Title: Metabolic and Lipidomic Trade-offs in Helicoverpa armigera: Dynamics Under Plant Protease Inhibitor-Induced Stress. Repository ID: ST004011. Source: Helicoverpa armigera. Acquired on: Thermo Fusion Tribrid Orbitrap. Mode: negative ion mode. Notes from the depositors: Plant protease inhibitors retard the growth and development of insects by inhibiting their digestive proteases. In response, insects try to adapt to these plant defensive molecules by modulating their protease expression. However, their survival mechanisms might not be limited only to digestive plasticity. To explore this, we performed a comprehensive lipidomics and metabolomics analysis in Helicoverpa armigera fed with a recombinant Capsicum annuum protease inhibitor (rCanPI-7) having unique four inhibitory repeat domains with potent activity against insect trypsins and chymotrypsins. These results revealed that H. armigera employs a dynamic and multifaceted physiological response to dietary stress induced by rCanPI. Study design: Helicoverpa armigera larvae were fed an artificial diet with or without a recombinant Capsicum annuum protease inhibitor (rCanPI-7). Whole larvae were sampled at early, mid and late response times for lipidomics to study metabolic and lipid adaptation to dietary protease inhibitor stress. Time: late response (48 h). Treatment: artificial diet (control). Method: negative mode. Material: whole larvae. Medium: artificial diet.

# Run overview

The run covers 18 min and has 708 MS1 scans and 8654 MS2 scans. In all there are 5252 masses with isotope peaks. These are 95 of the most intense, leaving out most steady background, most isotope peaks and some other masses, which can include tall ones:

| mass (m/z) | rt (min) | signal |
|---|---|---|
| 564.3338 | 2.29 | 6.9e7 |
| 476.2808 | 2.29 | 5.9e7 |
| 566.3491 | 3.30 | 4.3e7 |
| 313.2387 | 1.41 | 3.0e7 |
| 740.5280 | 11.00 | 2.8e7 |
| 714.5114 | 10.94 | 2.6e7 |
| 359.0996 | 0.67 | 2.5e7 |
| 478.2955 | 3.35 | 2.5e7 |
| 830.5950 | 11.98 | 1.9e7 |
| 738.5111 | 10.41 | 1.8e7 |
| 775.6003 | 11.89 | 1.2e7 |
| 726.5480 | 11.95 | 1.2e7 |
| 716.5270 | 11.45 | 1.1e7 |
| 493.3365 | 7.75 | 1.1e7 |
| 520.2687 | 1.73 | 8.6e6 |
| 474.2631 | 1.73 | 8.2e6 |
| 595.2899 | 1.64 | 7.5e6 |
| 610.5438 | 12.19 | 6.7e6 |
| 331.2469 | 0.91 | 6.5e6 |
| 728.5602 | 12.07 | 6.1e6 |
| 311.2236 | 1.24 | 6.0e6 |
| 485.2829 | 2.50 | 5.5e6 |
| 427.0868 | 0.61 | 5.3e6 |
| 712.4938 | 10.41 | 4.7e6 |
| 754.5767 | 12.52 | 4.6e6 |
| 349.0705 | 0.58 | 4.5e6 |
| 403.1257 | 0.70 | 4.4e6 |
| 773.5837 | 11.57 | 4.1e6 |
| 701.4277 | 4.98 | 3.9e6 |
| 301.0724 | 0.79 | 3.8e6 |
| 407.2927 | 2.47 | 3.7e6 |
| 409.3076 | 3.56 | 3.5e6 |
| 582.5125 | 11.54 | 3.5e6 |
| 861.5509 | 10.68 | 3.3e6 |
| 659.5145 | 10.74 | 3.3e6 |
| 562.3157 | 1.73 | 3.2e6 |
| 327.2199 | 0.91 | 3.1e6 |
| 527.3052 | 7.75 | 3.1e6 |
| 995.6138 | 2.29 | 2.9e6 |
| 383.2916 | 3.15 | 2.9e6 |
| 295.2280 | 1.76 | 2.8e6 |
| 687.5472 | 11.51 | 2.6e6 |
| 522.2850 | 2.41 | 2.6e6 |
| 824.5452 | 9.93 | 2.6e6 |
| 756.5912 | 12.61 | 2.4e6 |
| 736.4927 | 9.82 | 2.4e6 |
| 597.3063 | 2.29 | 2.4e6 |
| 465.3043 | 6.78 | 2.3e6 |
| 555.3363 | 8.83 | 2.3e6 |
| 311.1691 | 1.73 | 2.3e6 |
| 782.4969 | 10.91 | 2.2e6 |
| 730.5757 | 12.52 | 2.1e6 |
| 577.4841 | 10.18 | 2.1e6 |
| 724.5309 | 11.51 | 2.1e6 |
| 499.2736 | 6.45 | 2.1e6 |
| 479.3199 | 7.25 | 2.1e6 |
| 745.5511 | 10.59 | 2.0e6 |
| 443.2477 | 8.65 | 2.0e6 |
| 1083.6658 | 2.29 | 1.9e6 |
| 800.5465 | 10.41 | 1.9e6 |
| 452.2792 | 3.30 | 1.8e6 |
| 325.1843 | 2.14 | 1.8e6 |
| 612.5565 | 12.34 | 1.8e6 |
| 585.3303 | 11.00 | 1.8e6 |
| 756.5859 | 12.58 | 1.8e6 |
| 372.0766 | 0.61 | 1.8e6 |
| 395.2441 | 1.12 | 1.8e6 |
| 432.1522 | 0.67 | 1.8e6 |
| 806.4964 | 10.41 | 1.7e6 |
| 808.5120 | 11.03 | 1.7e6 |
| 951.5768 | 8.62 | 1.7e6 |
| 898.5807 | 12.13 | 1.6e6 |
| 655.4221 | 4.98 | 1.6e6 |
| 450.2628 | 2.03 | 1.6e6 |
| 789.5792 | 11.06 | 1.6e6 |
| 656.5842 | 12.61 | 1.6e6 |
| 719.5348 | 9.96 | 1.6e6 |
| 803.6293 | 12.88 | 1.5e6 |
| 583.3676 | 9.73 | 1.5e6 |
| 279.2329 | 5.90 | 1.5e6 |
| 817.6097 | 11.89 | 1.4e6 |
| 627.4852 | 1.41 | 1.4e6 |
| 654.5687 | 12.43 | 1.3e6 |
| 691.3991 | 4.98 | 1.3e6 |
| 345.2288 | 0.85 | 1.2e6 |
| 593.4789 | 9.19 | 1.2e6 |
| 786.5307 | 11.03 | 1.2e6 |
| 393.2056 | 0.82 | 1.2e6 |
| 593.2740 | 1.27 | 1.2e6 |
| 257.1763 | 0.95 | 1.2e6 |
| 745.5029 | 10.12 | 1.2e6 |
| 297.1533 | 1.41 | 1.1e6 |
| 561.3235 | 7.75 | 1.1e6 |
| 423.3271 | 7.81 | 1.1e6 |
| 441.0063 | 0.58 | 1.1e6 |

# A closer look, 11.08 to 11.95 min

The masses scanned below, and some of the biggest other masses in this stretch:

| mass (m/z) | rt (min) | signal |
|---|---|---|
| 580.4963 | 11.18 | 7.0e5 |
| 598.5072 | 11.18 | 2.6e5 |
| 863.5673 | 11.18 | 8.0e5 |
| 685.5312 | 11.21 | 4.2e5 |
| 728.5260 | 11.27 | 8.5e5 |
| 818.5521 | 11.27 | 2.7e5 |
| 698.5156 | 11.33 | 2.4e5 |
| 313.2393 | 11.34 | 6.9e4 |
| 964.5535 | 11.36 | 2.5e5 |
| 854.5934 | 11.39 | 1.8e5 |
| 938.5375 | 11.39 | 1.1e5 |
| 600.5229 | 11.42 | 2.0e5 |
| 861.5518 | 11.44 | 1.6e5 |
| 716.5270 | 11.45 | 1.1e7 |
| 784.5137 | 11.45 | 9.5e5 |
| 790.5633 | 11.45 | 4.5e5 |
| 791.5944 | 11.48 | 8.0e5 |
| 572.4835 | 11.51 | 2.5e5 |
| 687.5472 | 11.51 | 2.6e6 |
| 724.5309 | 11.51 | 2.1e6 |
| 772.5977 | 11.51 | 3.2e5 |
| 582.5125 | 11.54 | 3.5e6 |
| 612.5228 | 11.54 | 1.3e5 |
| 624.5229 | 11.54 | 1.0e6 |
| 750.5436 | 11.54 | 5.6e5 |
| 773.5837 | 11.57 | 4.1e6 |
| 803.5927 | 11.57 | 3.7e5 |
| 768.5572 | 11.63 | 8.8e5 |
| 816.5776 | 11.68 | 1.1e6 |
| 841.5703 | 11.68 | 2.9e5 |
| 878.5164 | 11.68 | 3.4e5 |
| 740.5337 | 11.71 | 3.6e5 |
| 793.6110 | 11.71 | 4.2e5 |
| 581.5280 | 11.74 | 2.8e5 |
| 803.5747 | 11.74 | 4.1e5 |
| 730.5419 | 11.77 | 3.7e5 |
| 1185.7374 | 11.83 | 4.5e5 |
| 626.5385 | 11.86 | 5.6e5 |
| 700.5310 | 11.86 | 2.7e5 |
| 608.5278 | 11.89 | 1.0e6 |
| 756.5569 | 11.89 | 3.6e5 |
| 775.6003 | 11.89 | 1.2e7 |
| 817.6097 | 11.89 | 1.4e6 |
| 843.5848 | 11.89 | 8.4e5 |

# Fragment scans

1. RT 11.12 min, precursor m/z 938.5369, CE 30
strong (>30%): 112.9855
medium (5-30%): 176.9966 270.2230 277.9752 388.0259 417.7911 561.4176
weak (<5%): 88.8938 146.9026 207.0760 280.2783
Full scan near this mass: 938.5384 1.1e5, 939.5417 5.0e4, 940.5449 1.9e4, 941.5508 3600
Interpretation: Best ion formula, uncertain: C47H80F3NO12P-. Another ion of the same compound would help confirm this.
Assigned peaks: m/z 112.9855 C2F3O2-

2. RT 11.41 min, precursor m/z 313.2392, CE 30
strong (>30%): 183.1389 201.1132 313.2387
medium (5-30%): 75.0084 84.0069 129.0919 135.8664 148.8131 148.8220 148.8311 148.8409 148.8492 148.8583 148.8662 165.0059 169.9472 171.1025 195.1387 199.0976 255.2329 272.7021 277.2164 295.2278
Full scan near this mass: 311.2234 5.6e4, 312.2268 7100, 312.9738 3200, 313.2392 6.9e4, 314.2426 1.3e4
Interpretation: C18H33O4-; most likely C18H34O4 as [M-H]-. No structure assigned.
Assigned peaks: m/z 75.0084 C2H3O3-; m/z 129.0919 C7H13O2- loss of C11H20O2; m/z 171.1025 C9H15O3- loss of C9H18O; m/z 183.1389 C11H19O2- loss of C7H14O2; m/z 195.1387 C12H19O2- loss of C6H14O2; m/z 199.0976 C10H15O4- loss of C8H18; m/z 201.1132 C10H17O4- loss of C8H16; m/z 255.2329 C16H31O2- loss of C2H2O2; m/z 277.2164 C18H29O2- loss of 2 H2O; m/z 295.2278 C18H31O3- loss of H2O; m/z 313.2387 precursor

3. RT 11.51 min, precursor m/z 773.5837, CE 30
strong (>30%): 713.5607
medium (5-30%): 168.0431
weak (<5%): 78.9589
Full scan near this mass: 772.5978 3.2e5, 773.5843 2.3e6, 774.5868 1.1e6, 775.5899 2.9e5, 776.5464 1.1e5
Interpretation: C42H82N2O8P-; most likely C41H81N2O6P as [M+HCOO]-. No structure assigned.
Assigned peaks: m/z 168.0431 C4H11NO4P-; m/z 713.5607 C40H78N2O6P- loss of C2H4O2

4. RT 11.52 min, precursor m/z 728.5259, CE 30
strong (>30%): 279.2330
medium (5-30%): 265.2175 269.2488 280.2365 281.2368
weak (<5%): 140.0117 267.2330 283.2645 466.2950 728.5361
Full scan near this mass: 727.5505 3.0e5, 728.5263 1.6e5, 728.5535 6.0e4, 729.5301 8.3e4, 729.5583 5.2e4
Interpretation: Fragments are those of a phosphatidylethanolamine. Mass fits PE 17:0_18:2, C40H76NO8P, as [M-H]-.
Assigned peaks: m/z 265.2175 C17H29O2-; m/z 267.2330 C17H31O2-; m/z 269.2488 C17H33O2-; m/z 279.2330 C18H31O2-

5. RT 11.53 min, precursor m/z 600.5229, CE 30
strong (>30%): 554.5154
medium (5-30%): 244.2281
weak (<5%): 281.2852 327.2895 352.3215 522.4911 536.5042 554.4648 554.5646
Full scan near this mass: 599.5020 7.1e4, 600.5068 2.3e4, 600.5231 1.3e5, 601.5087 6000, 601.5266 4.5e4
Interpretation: Composition C35H70NO6-; not identified further. Class: Sphingolipids.
Assigned peaks: m/z 244.2281 C14H30NO2-; m/z 536.5042 C34H66NO3- loss of CH2O2 + H2O; m/z 554.5154 C34H68NO4- loss of CH2O2

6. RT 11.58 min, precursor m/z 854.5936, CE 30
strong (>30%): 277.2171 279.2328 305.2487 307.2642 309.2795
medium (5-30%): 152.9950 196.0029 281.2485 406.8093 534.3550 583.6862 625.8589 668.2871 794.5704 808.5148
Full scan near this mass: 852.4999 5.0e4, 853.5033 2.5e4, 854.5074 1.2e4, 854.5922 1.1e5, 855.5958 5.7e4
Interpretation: [M+HCOO]- of PC 38:4, C46H84NO8P (rule-based lipid annotation).
Assigned peaks: m/z 152.9950 C3H6O5P-; m/z 277.2171 C18H29O2-; m/z 279.2328 C18H31O2-; m/z 281.2485 C18H33O2-; m/z 305.2487 C20H33O2-; m/z 307.2642 C20H35O2-; m/z 309.2795 C20H37O2-; m/z 534.3550 C27H53NO7P-; m/z 794.5704 C45H81NO8P- loss of C2H4O2

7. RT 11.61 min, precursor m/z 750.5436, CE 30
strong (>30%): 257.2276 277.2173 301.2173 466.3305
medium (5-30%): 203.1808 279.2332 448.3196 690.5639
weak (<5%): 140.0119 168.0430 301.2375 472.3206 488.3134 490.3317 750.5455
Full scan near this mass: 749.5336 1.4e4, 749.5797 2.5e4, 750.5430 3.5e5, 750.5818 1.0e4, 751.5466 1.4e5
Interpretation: [M-H]- of PE O-38:5, C43H78NO7P.
Assigned peaks: m/z 203.1808 C15H23-; m/z 257.2276 C19H29-; m/z 277.2173 C18H29O2-; m/z 279.2332 C18H31O2-; m/z 301.2173 C20H29O2-; m/z 448.3196 C23H47NO5P-; m/z 466.3305 C23H49NO6P-; m/z 490.3317 C25H49NO6P-; m/z 750.5455 precursor

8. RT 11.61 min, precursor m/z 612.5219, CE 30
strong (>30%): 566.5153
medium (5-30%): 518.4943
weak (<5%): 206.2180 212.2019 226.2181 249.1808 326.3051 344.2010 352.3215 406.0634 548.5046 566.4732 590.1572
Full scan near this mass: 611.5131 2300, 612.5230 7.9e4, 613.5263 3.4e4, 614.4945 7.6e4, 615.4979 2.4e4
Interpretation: Composition C36H70NO6-; not identified further.
Assigned peaks: m/z 352.3215 C22H42NO2-; m/z 518.4943 C34H64NO2- loss of C2H6O4; m/z 566.5153 C35H68NO4- loss of CH2O2

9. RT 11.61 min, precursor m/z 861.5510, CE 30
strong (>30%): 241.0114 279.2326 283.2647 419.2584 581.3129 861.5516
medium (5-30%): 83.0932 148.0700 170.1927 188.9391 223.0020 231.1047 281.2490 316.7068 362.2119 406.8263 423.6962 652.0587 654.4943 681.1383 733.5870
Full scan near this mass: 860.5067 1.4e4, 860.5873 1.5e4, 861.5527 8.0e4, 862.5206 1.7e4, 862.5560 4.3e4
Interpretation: Level 3: PI 18:0_18:2 | C45H83O13P | [M-H]-.
Assigned peaks: m/z 223.0020 C6H8O7P-; m/z 241.0114 C6H10O8P-; m/z 279.2326 C18H31O2-; m/z 281.2490 C18H33O2-; m/z 283.2647 C18H35O2-; m/z 362.2119 C21H30O5-•; m/z 581.3129 C27H50O11P-; m/z 861.5516 precursor

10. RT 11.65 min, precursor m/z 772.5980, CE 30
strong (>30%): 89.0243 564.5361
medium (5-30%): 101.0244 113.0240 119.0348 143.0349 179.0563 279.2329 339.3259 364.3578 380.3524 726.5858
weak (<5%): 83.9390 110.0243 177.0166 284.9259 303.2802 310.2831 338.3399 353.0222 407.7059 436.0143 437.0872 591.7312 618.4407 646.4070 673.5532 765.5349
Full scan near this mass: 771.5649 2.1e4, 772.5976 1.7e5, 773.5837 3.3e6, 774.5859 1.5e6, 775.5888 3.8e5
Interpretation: Composition C43H82NO10-; not identified further. Class: Sphingolipids.
Assigned peaks: m/z 89.0243 C3H5O3-; m/z 101.0244 C4H5O3-; m/z 113.0240 C5H5O3-; m/z 119.0348 C4H7O4-; m/z 143.0349 C6H7O4-; m/z 179.0563 C6H11O6-; m/z 279.2329 C18H31O2-; m/z 339.3259 C22H43O2-; m/z 364.3578 C24H46NO-; m/z 380.3524 C24H46NO2-; m/z 564.5361 C36H70NO3-; m/z 726.5858 C42H80NO8- loss of CH2O2

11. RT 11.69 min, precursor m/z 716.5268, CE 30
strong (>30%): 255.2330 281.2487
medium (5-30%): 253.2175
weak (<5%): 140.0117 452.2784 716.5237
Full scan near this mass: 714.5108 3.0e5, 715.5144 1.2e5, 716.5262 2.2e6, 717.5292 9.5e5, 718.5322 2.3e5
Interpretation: [M-H]- of PE 16:0_18:1, C39H76NO8P (rule-based lipid annotation).
Assigned peaks: m/z 253.2175 C16H29O2-; m/z 255.2330 C16H31O2-; m/z 281.2487 C18H33O2-; m/z 716.5237 precursor

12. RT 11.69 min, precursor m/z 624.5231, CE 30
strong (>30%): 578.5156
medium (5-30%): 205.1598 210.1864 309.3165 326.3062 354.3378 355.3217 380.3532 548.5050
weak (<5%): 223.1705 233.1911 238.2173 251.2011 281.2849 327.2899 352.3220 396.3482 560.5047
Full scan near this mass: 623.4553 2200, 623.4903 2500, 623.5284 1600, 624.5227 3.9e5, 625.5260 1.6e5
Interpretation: Composition C37H70NO6-; not identified further. Class: Fatty Acyls.
Assigned peaks: m/z 205.1598 C14H21O-; m/z 210.1864 C13H24NO-; m/z 233.1911 C16H25O-; m/z 309.3165 C21H41O-; m/z 326.3062 C20H40NO2-; m/z 352.3220 C22H42NO2-; m/z 354.3378 C22H44NO2-; m/z 355.3217 C22H43O3-; m/z 380.3532 C24H46NO2-; m/z 548.5050 C35H66NO3- loss of C2H4O3; m/z 578.5156 C36H68NO4- loss of CH2O2

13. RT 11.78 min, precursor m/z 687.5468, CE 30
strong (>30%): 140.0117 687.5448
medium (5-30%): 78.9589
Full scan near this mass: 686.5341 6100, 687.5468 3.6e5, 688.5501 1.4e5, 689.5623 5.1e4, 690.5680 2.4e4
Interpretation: C38H76N2O6P-; most likely C38H77N2O6P as [M-H]-. No structure assigned. Class: Organic phosphoric acids and derivatives.
Assigned peaks: m/z 78.9589 O3P-; m/z 140.0117 C2H7NO4P-; m/z 687.5448 precursor

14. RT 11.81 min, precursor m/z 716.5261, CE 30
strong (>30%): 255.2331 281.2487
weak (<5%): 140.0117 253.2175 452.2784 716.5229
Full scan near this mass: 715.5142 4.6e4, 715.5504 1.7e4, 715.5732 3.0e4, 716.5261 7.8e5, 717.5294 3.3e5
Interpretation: Level 3: PE 16:0_18:1 | C39H76NO8P | [M-H]-.
Assigned peaks: m/z 253.2175 C16H29O2-; m/z 255.2331 C16H31O2-; m/z 281.2487 C18H33O2-; m/z 716.5229 precursor

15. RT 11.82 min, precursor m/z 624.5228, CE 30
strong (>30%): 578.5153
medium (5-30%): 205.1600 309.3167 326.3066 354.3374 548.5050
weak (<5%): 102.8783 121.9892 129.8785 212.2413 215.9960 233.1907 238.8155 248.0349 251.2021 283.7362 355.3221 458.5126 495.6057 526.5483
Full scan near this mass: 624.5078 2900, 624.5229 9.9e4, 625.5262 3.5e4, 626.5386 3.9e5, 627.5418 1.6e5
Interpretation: Composition C37H70NO6-; not identified further. Class: Fatty Acyls.
Assigned peaks: m/z 205.1600 C14H21O-; m/z 233.1907 C16H25O-; m/z 309.3167 C21H41O-; m/z 326.3066 C20H40NO2-; m/z 354.3374 C22H44NO2-; m/z 355.3221 C22H43O3-; m/z 548.5050 C35H66NO3- loss of C2H4O3; m/z 578.5153 C36H68NO4- loss of CH2O2

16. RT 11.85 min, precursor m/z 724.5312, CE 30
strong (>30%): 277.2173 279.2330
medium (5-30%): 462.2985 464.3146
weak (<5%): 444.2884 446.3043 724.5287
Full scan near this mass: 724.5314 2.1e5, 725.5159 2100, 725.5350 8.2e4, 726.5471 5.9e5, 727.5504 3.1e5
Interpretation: [M-H]- of PE O-36:4, C41H76NO7P.
Assigned peaks: m/z 277.2173 C18H29O2-; m/z 279.2330 C18H31O2-; m/z 462.2985 C23H45NO6P-; m/z 464.3146 C23H47NO6P-; m/z 724.5287 precursor

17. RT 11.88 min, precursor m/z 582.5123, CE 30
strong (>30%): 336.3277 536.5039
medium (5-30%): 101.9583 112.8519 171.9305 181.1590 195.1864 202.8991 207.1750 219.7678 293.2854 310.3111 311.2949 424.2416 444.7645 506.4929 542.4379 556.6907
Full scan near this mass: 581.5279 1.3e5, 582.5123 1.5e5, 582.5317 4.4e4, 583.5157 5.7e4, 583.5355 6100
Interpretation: Composition C35H68NO5-; not identified further. Class: Sphingolipids.
Assigned peaks: m/z 181.1590 C12H21O-; m/z 207.1750 C14H23O-; m/z 293.2854 C20H37O-; m/z 310.3111 C20H40NO-; m/z 311.2949 C20H39O2-; m/z 336.3277 C22H42NO-; m/z 506.4929 C33H64NO2- loss of C2H4O3; m/z 536.5039 C34H66NO3- loss of CH2O2

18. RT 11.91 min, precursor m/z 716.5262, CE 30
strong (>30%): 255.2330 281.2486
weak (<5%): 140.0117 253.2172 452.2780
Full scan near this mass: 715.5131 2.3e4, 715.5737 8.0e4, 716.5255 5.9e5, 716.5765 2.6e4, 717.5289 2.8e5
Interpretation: Fragments are those of a phosphatidylethanolamine. Mass fits PE 16:0_18:1, C39H76NO8P, as [M-H]-.
Assigned peaks: m/z 253.2172 C16H29O2-; m/z 255.2330 C16H31O2-; m/z 281.2486 C18H33O2-; m/z 452.2780 C21H43NO7P-

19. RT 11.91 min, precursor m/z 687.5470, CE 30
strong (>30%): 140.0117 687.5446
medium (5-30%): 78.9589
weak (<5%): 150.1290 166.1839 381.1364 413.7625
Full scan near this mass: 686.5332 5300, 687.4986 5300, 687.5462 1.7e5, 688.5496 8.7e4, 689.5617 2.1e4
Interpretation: C38H76N2O6P-; most likely C38H77N2O6P as [M-H]-. No structure assigned. Class: Organic phosphoric acids and derivatives.
Assigned peaks: m/z 78.9589 O3P-; m/z 140.0117 C2H7NO4P-; m/z 687.5446 precursor

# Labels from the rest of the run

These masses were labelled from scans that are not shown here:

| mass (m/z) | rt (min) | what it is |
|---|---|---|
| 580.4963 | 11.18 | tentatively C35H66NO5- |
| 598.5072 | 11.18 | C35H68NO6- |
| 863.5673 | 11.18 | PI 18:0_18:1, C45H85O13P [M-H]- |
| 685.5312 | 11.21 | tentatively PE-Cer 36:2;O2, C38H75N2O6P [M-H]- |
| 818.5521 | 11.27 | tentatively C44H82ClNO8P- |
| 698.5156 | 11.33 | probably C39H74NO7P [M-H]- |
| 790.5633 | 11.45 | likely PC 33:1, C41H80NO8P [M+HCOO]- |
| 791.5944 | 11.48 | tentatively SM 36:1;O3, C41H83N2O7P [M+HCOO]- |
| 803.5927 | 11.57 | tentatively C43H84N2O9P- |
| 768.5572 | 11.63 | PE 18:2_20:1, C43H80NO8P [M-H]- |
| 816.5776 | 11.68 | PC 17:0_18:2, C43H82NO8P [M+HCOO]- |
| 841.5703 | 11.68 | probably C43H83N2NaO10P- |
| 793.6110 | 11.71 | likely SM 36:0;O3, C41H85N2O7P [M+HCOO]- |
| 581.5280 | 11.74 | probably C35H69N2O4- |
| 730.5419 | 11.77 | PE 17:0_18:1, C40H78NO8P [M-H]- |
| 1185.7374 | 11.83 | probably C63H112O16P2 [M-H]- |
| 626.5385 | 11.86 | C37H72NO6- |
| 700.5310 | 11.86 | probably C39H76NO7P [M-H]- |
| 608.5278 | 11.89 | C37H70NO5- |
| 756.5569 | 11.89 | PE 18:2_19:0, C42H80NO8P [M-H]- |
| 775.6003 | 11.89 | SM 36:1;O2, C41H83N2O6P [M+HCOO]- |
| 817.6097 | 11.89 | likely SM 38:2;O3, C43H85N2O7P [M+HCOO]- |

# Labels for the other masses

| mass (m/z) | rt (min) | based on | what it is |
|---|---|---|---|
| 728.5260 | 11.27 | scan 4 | PE 17:0_18:2, C40H76NO8P [M-H]- |
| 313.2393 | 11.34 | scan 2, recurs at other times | probably C18H34O4 [M-H]- (perhaps background, or a peak's tail) |
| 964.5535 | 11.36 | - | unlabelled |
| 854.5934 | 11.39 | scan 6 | PC 38:4, C46H84NO8P [M+HCOO]- |
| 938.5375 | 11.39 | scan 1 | tentatively C47H80F3NO12P- |
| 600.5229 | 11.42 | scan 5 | C35H70NO6- |
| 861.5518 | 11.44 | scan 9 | PI 18:0_18:2, C45H83O13P [M-H]- |
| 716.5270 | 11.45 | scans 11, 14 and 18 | PE 16:0_18:1, C39H76NO8P [M-H]- |
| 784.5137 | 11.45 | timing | probably [M-H+HCOONa]- of the molecule that gives 716.5270 (PE 16:0_18:1) |
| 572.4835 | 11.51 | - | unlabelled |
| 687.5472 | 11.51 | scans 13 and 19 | probably C38H77N2O6P [M-H]- |
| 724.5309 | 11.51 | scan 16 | PE O-36:4, C41H76NO7P [M-H]- |
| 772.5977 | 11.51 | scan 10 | C43H82NO10- |
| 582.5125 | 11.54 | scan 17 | C35H68NO5- |
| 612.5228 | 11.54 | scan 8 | C36H70NO6- |
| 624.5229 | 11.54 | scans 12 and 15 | C37H70NO6- |
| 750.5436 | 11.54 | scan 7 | PE O-38:5, C43H78NO7P [M-H]- |
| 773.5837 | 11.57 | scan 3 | probably C41H81N2O6P [M+HCOO]- |
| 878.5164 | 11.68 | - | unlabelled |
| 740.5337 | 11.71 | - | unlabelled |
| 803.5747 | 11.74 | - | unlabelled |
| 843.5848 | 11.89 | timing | probably [M+HCOO+HCOONa]- of the molecule that gives 775.6003 (SM 36:1;O2) |

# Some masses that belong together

- At 11.45 min, 2 masses probably come from one molecule, PE 16:0_18:1 (C39H76NO8P): 716.5270 [M-H]- and 784.5137 [M-H+HCOONa]-.
- At 11.89 min, 2 masses probably come from one molecule, SM 36:1;O2 (C41H83N2O6P): 775.6003 [M+HCOO]- and 843.5848 [M+HCOO+HCOONa]-.